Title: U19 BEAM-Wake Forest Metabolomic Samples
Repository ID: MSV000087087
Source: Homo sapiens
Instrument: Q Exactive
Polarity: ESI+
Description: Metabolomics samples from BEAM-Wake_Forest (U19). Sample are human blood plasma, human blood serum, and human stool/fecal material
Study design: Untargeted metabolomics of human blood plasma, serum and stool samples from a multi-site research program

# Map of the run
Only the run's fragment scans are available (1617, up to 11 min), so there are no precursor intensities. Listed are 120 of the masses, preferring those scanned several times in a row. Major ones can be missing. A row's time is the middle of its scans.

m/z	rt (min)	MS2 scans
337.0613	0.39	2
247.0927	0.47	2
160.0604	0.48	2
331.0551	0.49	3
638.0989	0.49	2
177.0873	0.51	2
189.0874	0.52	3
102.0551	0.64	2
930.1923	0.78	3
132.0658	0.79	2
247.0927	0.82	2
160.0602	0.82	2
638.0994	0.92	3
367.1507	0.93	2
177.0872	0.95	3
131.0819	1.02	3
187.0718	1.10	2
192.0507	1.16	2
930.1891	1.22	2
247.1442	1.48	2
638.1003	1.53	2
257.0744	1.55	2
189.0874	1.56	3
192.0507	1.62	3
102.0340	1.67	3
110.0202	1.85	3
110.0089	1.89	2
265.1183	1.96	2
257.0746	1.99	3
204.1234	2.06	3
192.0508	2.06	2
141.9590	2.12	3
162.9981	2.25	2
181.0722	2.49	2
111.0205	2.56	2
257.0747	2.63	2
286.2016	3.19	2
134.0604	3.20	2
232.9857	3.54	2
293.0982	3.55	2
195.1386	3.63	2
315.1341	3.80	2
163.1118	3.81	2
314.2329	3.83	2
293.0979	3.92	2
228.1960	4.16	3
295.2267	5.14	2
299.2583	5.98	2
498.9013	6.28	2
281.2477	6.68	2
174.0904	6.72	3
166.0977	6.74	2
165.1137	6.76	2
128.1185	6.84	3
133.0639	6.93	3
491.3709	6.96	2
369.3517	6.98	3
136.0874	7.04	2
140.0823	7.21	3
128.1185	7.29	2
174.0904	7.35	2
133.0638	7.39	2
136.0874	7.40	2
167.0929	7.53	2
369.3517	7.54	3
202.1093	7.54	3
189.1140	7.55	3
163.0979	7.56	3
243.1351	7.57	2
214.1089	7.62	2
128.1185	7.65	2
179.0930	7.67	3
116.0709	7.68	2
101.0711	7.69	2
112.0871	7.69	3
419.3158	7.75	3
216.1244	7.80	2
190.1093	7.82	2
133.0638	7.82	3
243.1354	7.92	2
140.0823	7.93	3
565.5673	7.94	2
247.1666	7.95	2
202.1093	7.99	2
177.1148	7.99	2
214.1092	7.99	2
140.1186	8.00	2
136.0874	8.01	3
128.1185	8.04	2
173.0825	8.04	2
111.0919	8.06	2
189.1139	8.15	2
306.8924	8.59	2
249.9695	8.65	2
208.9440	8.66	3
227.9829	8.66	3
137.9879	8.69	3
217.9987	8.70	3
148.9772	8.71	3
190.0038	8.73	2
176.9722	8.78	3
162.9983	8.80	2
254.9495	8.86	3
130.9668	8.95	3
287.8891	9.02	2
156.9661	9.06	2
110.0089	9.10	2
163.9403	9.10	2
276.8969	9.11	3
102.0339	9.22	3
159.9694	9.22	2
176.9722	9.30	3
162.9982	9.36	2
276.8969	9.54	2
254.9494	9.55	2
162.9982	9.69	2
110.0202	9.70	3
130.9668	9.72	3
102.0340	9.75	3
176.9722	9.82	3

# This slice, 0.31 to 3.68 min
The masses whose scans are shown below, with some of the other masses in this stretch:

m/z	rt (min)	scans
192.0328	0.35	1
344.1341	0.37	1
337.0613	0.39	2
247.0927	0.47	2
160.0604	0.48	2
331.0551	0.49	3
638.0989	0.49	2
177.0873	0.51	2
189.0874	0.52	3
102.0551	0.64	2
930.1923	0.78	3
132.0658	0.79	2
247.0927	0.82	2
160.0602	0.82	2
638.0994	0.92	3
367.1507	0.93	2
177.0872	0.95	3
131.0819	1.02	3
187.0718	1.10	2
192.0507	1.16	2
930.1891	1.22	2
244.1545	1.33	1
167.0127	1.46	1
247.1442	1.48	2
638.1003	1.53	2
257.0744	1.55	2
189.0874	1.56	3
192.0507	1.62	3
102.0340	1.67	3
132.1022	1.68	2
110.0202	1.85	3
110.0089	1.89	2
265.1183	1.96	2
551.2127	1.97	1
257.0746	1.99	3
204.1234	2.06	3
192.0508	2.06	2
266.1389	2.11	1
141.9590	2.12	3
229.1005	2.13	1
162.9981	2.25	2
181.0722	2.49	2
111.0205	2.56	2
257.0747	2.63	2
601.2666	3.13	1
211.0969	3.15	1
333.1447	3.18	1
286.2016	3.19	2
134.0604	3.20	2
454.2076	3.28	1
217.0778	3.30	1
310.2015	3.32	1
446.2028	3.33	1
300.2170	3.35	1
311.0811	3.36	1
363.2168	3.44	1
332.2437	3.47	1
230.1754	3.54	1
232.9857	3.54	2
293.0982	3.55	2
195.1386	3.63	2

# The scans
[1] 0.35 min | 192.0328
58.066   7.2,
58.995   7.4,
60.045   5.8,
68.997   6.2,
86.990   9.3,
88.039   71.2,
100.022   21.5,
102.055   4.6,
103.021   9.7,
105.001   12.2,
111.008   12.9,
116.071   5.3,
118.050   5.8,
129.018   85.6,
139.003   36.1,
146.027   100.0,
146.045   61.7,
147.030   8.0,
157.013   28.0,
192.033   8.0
Likely formula C6H9NO4S ([M+H]+, ion C6H10NO4S+).
Annotated peaks: m/z 58.066 C3H8N+; m/z 58.995 C2H3S+; m/z 60.045 C2H6NO+; m/z 68.997 C3HO2+; m/z 86.990 C3H3OS+; m/z 88.039 C3H6NO2+; m/z 100.022 C4H6NS+ (loss of C2H4O4); m/z 102.055 C4H8NO2+ (loss of C2H2O2S); m/z 103.021 C4H7OS+ (loss of C2H3NO3); m/z 105.001 C3H5O2S+ (loss of C3H5NO2); m/z 111.008 C5H3O3+; m/z 116.071 C5H10NO2+ (loss of CO2S); m/z 118.050 C4H8NO3+ (loss of C2H2OS); m/z 129.018 C5H5O4+ (loss of CH5NS); m/z 146.027 C5H8NO2S+ (loss of CH2O2); m/z 146.045 C5H8NO4+ (loss of CH2S); m/z 192.033 C6H10NO4S+ (precursor)
Ranked candidates for C6H9NO4S [M+H]+: 45% 2-methyl-1,3-thiazolidine-2,4-dicarboxylic acid, CC1(C(=O)O)NC(C(=O)O)CS1; 16% 2-(carboxymethyl)-1,3-thiazolidine-4-carboxylic acid, O=C(O)CC1NC(C(=O)O)CS1; 7% thiomorpholine-3,5-dicarboxylic acid, O=C(O)C1CSCC(C(=O)O)N1; 32% other

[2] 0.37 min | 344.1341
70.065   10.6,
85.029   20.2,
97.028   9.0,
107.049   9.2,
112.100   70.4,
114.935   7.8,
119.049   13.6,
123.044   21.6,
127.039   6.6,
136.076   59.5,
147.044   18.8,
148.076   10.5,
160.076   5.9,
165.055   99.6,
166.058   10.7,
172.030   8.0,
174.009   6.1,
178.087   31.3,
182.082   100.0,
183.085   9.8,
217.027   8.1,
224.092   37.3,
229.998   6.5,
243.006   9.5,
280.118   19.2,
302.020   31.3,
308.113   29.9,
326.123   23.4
Likely formula C15H21NO8 ([M+H]+, ion C15H22NO8+). Class: Carboxylic acids and derivatives.
Annotated peaks: m/z 70.065 C4H8N+; m/z 85.029 C4H5O2+; m/z 97.028 C5H5O2+; m/z 107.049 C7H7O+; m/z 119.049 C8H7O+; m/z 123.044 C7H7O2+; m/z 127.039 C6H7O3+; m/z 136.076 C8H10NO+; m/z 147.044 C9H7O2+; m/z 148.076 C9H10NO+; m/z 160.076 C10H10NO+; m/z 165.055 C9H9O3+; m/z 178.087 C10H12NO2+; m/z 182.082 C9H12NO3+; m/z 224.092 C11H14NO4+; m/z 280.118 C14H18NO5+ (loss of CH2O2 + H2O); m/z 308.113 C15H18NO6+ (loss of 2 H2O); m/z 326.123 C15H20NO7+ (loss of H2O)
Ranked candidates for C15H21NO8 [M+H]+: 15% O=C(O)C(Cc1ccc(O)cc1)NC1OC(CO)C(O)C(O)C1O; 5% N-(1-deoxy-fructopyranos-1-yl)-tyrosine betaine, O=C(O)C(Cc1ccc(O)cc1)NCC1(O)OCC(O)C(O)C1O; 3% N-Fructosyl tyrosine, O=C(O)C(Cc1ccc(O)cc1)NCC1(O)OC(CO)C(O)C1O; 3% O=C(O)C(Cc1ccc(O)cc1)NC1(CO)OC(CO)C(O)C1O; 74% other

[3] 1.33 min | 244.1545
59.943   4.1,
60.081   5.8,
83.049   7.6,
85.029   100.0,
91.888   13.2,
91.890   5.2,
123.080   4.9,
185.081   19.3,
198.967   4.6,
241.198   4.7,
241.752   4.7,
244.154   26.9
[M+H]+ of CAR 5:1, C12H21NO4 (rule-based lipid annotation). The chain is known only by its carbons and double bonds.
Annotated peaks: m/z 60.081 C3H10N+; m/z 83.049 C5H7O+; m/z 85.029 C4H5O2+; m/z 123.080 C8H11O+; m/z 185.081 C9H13O4+ (loss of C3H9N); m/z 244.154 C12H22NO4+ (precursor)

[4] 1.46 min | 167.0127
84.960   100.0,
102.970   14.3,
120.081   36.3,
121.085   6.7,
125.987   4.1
Likely calcium adduct ion: CaC5H7N2O2+.

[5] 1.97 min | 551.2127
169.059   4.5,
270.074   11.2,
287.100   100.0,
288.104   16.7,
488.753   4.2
Ion formula C26H32N4NaO8+; adduct and structure open. Class: Carboxylic acids and derivatives.
Annotated peaks: m/z 169.059 C5H10N2NaO3+; m/z 270.074 C13H13NNaO4+; m/z 287.100 C13H16N2NaO4+

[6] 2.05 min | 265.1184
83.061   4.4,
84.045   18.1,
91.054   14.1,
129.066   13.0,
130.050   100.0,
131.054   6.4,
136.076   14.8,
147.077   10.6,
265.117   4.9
[M+H]+ of Phenylacetylglutamine (C13H16N2O4); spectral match. N=C(O)CCC(N=C(O)Cc1ccccc1)C(=O)O Regioisomers cannot be ruled out by MS2.
Annotated peaks: m/z 83.061 C4H7N2+; m/z 84.045 C4H6NO+; m/z 91.054 C7H7+ benzyl/tropylium; m/z 129.066 C5H9N2O2+; m/z 130.050 C5H8NO3+ (piece *C(CCC(=N)O)C(=O)O); m/z 136.076 C8H10NO+ (piece *N=C(O)Cc1ccccc1); m/z 147.077 C5H11N2O3+; m/z 265.117 C13H17N2O4+ (precursor)

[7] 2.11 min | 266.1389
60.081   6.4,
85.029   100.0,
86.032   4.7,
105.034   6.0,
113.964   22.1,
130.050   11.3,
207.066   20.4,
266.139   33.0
Ion formula C14H20NO4+; adduct and structure open.
Annotated peaks: m/z 60.081 C3H10N+; m/z 85.029 C4H5O2+; m/z 105.034 C7H5O+; m/z 130.050 C5H8NO3+; m/z 207.066 C11H11O4+ (loss of C3H9N); m/z 266.139 C14H20NO4+ (precursor)

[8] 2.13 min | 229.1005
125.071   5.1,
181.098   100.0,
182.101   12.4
Likely formula C10H16N2O2S ([M+H]+, ion C10H17N2O2S+).
Annotated peaks: m/z 125.071 C6H9N2O+; m/z 181.098 C9H13N2O2+ (loss of CH4S)
Ranked candidates for C10H16N2O2S [M+H]+: 10% cyclo(methionylpropyl), CSCCC1NC(=O)C2CCCN2C1=O; 90% other

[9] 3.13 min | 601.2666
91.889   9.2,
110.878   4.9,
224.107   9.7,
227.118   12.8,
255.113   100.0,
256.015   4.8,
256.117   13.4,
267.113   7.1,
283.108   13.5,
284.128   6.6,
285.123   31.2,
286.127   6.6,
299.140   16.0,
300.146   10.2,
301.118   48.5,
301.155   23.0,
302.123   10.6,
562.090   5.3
Likely formula C33H36N4O7 ([M+H]+, ion C33H37N4O7+).
Annotated peaks: m/z 224.107 C15H14NO+; m/z 227.118 C14H15N2O+; m/z 255.113 C15H15N2O2+; m/z 267.113 C16H15N2O2+; m/z 283.108 C16H15N2O3+; m/z 284.128 C17H18NO3+; m/z 285.123 C16H17N2O3+; m/z 299.140 C17H19N2O3+; m/z 301.118 C16H17N2O4+; m/z 301.155 C17H21N2O3+

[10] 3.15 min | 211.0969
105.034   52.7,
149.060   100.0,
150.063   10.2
Likely formula C11H14O4 ([M+H]+, ion C11H15O4+).
Annotated peaks: m/z 105.034 C7H5O+; m/z 149.060 C9H9O2+ (loss of C2H6O2)
Ranked candidates for C11H14O4 [M+H]+: 60% 2-(2-Hydroxyethoxy)ethyl benzoate, O=C(OCCOCCO)c1ccccc1; 40% other

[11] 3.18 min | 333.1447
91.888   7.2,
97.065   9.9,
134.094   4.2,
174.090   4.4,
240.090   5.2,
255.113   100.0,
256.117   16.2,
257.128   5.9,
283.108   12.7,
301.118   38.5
Likely formula C17H20N2O5 ([M+H]+, ion C17H21N2O5+).
Annotated peaks: m/z 97.065 C6H9O+; m/z 255.113 C15H15N2O2+ (loss of C2H6O3); m/z 257.128 C15H17N2O2+ (loss of C2H4O3); m/z 283.108 C16H15N2O3+; m/z 301.118 C16H17N2O4+ (loss of CH4O)

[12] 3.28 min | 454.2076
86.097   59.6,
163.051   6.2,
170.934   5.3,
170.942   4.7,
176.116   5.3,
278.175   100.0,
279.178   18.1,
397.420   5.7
Likely formula C22H31NO9 ([M+H]+, ion C22H32NO9+). Class: Organooxygen compounds.
Annotated peaks: m/z 86.097 C5H12N+; m/z 278.175 C16H24NO3+
Ranked candidates for C22H31NO9 [M+H]+: 12% O=C(O)C1OC(Oc2cc(CCCCC(=O)N3CCCCC3)ccc2O)C(O)C(O)C1O (in silico); 10% O=C(O)C1OC(Oc2ccc(CCCCC(=O)N3CCCCC3)cc2O)C(O)C(O)C1O (in silico); 78% other

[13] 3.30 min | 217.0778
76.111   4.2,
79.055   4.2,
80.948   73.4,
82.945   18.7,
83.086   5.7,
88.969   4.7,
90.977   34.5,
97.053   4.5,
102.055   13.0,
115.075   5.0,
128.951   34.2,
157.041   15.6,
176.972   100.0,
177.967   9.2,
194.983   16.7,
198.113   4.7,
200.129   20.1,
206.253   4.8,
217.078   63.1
Tentative composition C13H14OP+. The call may need more than this one scan. Some main peaks are unassigned, so the spectrum may be mixed.

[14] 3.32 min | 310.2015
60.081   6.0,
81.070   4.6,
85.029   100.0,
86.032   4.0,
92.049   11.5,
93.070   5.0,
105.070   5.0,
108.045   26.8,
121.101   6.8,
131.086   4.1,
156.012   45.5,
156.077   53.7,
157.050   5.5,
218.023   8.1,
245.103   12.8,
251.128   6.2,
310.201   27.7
CAR 10:3, C17H27NO4, [M+H]+; acylcarnitine by its class-specific fragments.
Annotated peaks: m/z 60.081 C3H10N+; m/z 81.070 C6H9+; m/z 85.029 C4H5O2+; m/z 92.049 C6H6N+; m/z 93.070 C7H9+; m/z 105.070 C8H9+; m/z 108.045 C6H6NO+; m/z 121.101 C9H13+; m/z 131.086 C10H11+; m/z 157.050 C7H9O4+; m/z 251.128 C14H19O4+ (loss of C3H9N); m/z 310.201 C17H28NO4+ (precursor)

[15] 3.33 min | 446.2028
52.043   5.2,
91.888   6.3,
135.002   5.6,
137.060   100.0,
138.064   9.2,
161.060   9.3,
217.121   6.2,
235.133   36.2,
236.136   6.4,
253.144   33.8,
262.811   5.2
Likely formula C20H28O10 ([M+NH4]+, ion C20H32NO10+).
Annotated peaks: m/z 137.060 C8H9O2+; m/z 161.060 C10H9O2+; m/z 235.133 C14H19O3+; m/z 253.144 C14H21O4+

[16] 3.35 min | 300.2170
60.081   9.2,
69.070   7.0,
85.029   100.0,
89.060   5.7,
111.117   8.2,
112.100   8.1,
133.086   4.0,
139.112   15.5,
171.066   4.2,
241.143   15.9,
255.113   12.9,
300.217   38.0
acylcarnitine; CAR 9:1; C16H29NO4; [M+H]+.
Annotated peaks: m/z 60.081 C3H10N+; m/z 69.070 C5H9+; m/z 85.029 C4H5O2+; m/z 111.117 C8H15+; m/z 139.112 C9H15O+; m/z 171.066 C8H11O4+; m/z 241.143 C13H21O4+ (loss of C3H9N); m/z 300.217 C16H30NO4+ (precursor)

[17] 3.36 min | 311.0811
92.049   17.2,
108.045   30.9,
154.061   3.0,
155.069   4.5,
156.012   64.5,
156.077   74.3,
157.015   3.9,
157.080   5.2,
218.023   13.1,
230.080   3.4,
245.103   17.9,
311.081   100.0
[M+H]+ of Sulfadimethoxine (C12H14N4O4S); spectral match. COc1cc(NS(=O)(=O)c2ccc(N)cc2)nc(OC)n1 Alternative with the same formula: Sulfadoxine (COc1ncnc(NS(=O)(=O)c2ccc(N)cc2)c1OC).
Annotated peaks: m/z 92.049 C6H6N+; m/z 108.045 C6H6NO+; m/z 154.061 C6H8N3O2+; m/z 156.012 C6H6NO2S+; m/z 156.077 C6H10N3O2+; m/z 218.023 C6H8N3O4S+ (loss of C6H7N); m/z 245.103 C12H13N4O2+ (loss of H2O2S); m/z 311.081 C12H15N4O4S+ (precursor)

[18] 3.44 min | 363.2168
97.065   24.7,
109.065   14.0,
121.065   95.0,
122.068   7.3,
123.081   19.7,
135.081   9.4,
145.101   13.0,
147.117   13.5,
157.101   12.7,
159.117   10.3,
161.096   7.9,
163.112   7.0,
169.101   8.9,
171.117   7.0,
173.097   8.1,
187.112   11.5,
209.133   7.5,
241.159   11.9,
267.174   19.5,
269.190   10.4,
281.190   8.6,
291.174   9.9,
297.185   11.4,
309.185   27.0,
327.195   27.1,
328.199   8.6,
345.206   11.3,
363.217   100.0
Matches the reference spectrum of Hydrocortisone. Formula C21H30O5, ion [M+H]+, structure CC12CCC(=O)C=C1CCC1C2C(O)CC2(C)C1CCC2(O)C(=O)CO.
Annotated peaks: m/z 97.065 C6H9O+; m/z 109.065 C7H9O+; m/z 121.065 C8H9O+; m/z 123.081 C8H11O+; m/z 135.081 C9H11O+; m/z 145.101 C11H13+; m/z 147.117 C11H15+; m/z 157.101 C12H13+; m/z 159.117 C12H15+; m/z 161.096 C11H13O+; m/z 163.112 C11H15O+; m/z 169.101 C13H13+; m/z 171.117 C13H15+; m/z 173.097 C12H13O+; m/z 187.112 C13H15O+; m/z 241.159 C17H21O+; m/z 267.174 C19H23O+; m/z 269.190 C19H25O+ (loss of C2H6O4); m/z 281.190 C20H25O+; m/z 291.174 C21H23O+; m/z 297.185 C20H25O2+; m/z 309.185 C21H25O2+ (loss of 3 H2O); m/z 327.195 C21H27O3+ (loss of 2 H2O); m/z 345.206 C21H29O4+ (loss of H2O); m/z 363.217 C21H31O5+ (precursor)

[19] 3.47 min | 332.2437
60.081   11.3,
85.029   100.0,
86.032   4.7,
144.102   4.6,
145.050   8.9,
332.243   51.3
Fragments are those of a acylcarnitine. Mass fits CAR 10:0;O, C17H33NO5, as [M+H]+. Only the carbons, unsaturation and extra oxygens of the chain are known.
Annotated peaks: m/z 60.081 C3H10N+; m/z 85.029 C4H5O2+; m/z 144.102 C7H14NO2+; m/z 145.050 C6H9O4+; m/z 332.243 C17H34NO5+ (precursor)

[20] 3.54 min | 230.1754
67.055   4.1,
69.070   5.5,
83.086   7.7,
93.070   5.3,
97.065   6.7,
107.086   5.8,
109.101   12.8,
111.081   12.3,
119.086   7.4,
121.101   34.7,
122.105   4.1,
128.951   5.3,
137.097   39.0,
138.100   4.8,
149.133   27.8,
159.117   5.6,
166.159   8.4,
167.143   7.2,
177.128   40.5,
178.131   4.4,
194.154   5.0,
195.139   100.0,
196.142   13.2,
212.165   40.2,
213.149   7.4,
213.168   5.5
Ion formula C12H24NO3+; adduct and structure open.
Annotated peaks: m/z 67.055 C5H7+; m/z 69.070 C5H9+; m/z 83.086 C6H11+; m/z 93.070 C7H9+; m/z 97.065 C6H9O+; m/z 107.086 C8H11+; m/z 109.101 C8H13+; m/z 111.081 C7H11O+; m/z 119.086 C9H11+; m/z 121.101 C9H13+; m/z 137.097 C9H13O+; m/z 149.133 C11H17+; m/z 159.117 C12H15+; m/z 166.159 C11H20N+ (loss of CH2O2 + H2O); m/z 167.143 C11H19O+ (loss of CH5NO2); m/z 177.128 C12H17O+ (loss of 2 H2O + NH3); m/z 194.154 C12H20NO+ (loss of 2 H2O); m/z 195.139 C12H19O2+ (loss of H2O + NH3); m/z 212.165 C12H22NO2+ (loss of H2O); m/z 213.149 C12H21O3+ (loss of NH3)

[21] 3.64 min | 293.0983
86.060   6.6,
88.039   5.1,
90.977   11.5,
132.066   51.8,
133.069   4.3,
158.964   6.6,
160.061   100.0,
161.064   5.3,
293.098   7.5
EDTA, C10H16N2O8, [M+H]+, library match (level 2). SMILES O=C(O)CN(CCN(CC(=O)O)CC(=O)O)CC(=O)O.
Annotated peaks: m/z 86.060 C4H8NO+; m/z 88.039 C3H6NO2+; m/z 132.066 C5H10NO3+; m/z 160.061 C6H10NO4+ (piece *CCN(CC(=O)O)CC(=O)O); m/z 293.098 C10H17N2O8+ (precursor)

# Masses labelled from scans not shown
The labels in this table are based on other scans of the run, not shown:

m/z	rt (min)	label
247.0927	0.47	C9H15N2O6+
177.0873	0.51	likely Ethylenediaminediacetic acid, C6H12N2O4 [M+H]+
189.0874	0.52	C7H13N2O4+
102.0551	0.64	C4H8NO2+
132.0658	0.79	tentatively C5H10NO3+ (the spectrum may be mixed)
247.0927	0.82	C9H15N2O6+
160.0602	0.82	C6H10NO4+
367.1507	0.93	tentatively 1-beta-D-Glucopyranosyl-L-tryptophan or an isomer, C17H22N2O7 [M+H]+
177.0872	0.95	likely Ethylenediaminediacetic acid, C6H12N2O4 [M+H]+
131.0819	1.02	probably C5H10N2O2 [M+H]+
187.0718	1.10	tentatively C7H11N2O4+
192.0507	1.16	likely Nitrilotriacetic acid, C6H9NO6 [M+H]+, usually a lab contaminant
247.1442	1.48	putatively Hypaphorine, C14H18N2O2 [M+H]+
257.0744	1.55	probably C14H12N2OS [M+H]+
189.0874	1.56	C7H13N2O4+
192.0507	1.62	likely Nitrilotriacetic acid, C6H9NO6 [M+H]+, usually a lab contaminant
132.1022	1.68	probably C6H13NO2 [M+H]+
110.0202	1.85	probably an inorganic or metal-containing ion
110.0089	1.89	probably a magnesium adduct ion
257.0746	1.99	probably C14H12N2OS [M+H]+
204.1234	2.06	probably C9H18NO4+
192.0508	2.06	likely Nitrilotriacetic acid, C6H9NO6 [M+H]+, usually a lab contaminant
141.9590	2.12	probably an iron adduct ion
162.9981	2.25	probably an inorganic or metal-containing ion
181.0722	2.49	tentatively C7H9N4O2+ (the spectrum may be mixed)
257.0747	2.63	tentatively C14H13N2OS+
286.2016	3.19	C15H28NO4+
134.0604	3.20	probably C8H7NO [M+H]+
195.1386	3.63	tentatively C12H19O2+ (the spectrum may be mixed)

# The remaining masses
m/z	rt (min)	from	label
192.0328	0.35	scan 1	probably C6H9NO4S [M+H]+
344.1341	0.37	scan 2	probably C15H21NO8 [M+H]+
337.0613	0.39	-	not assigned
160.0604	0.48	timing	probably [M+H-NH3]+ of the molecule that gives 177.0873 (likely Ethylenediaminediacetic acid)
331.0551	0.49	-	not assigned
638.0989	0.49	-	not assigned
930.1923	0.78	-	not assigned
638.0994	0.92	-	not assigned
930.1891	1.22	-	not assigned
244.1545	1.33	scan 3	CAR 5:1, C12H21NO4 [M+H]+
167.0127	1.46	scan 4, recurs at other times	probably a calcium adduct ion (perhaps background, or a peak's tail)
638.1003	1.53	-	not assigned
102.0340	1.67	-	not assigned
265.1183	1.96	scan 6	putatively Phenylacetylglutamine, C13H16N2O4 [M+H]+
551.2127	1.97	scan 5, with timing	probably [2M+Na]+ of the molecule that gives 265.1183 (putatively Phenylacetylglutamine)
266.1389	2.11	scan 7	C14H20NO4+
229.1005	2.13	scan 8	probably C10H16N2O2S [M+H]+
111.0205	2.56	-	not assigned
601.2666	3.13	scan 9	probably C33H36N4O7 [M+H]+
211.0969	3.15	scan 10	probably C11H14O4 [M+H]+
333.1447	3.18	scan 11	probably C17H20N2O5 [M+H]+
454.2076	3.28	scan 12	probably C22H31NO9 [M+H]+
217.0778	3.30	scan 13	tentatively C13H14OP+ (the spectrum may be mixed)
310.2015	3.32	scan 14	CAR 10:3, C17H27NO4 [M+H]+
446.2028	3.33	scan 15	probably C20H28O10 [M+NH4]+
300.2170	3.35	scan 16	CAR 9:1, C16H29NO4 [M+H]+
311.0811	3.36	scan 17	putatively Sulfadimethoxine or an isomer, C12H14N4O4S [M+H]+, often an added standard
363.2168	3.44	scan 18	putatively Hydrocortisone, C21H30O5 [M+H]+
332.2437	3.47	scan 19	CAR 10:0;O, C17H33NO5 [M+H]+
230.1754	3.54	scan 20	C12H24NO3+
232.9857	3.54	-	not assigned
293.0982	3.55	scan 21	putatively EDTA, C10H16N2O8 [M+H]+, usually a lab contaminant

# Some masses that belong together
- At 0.51 min, 2 masses probably come from one molecule, likely Ethylenediaminediacetic acid (C6H12N2O4): 177.0873 [M+H]+ and 160.0604 [M+H-NH3]+.
- At 1.96 min, 2 masses probably come from one molecule, putatively Phenylacetylglutamine (C13H16N2O4): 265.1183 [M+H]+ and 551.2127 [2M+Na]+.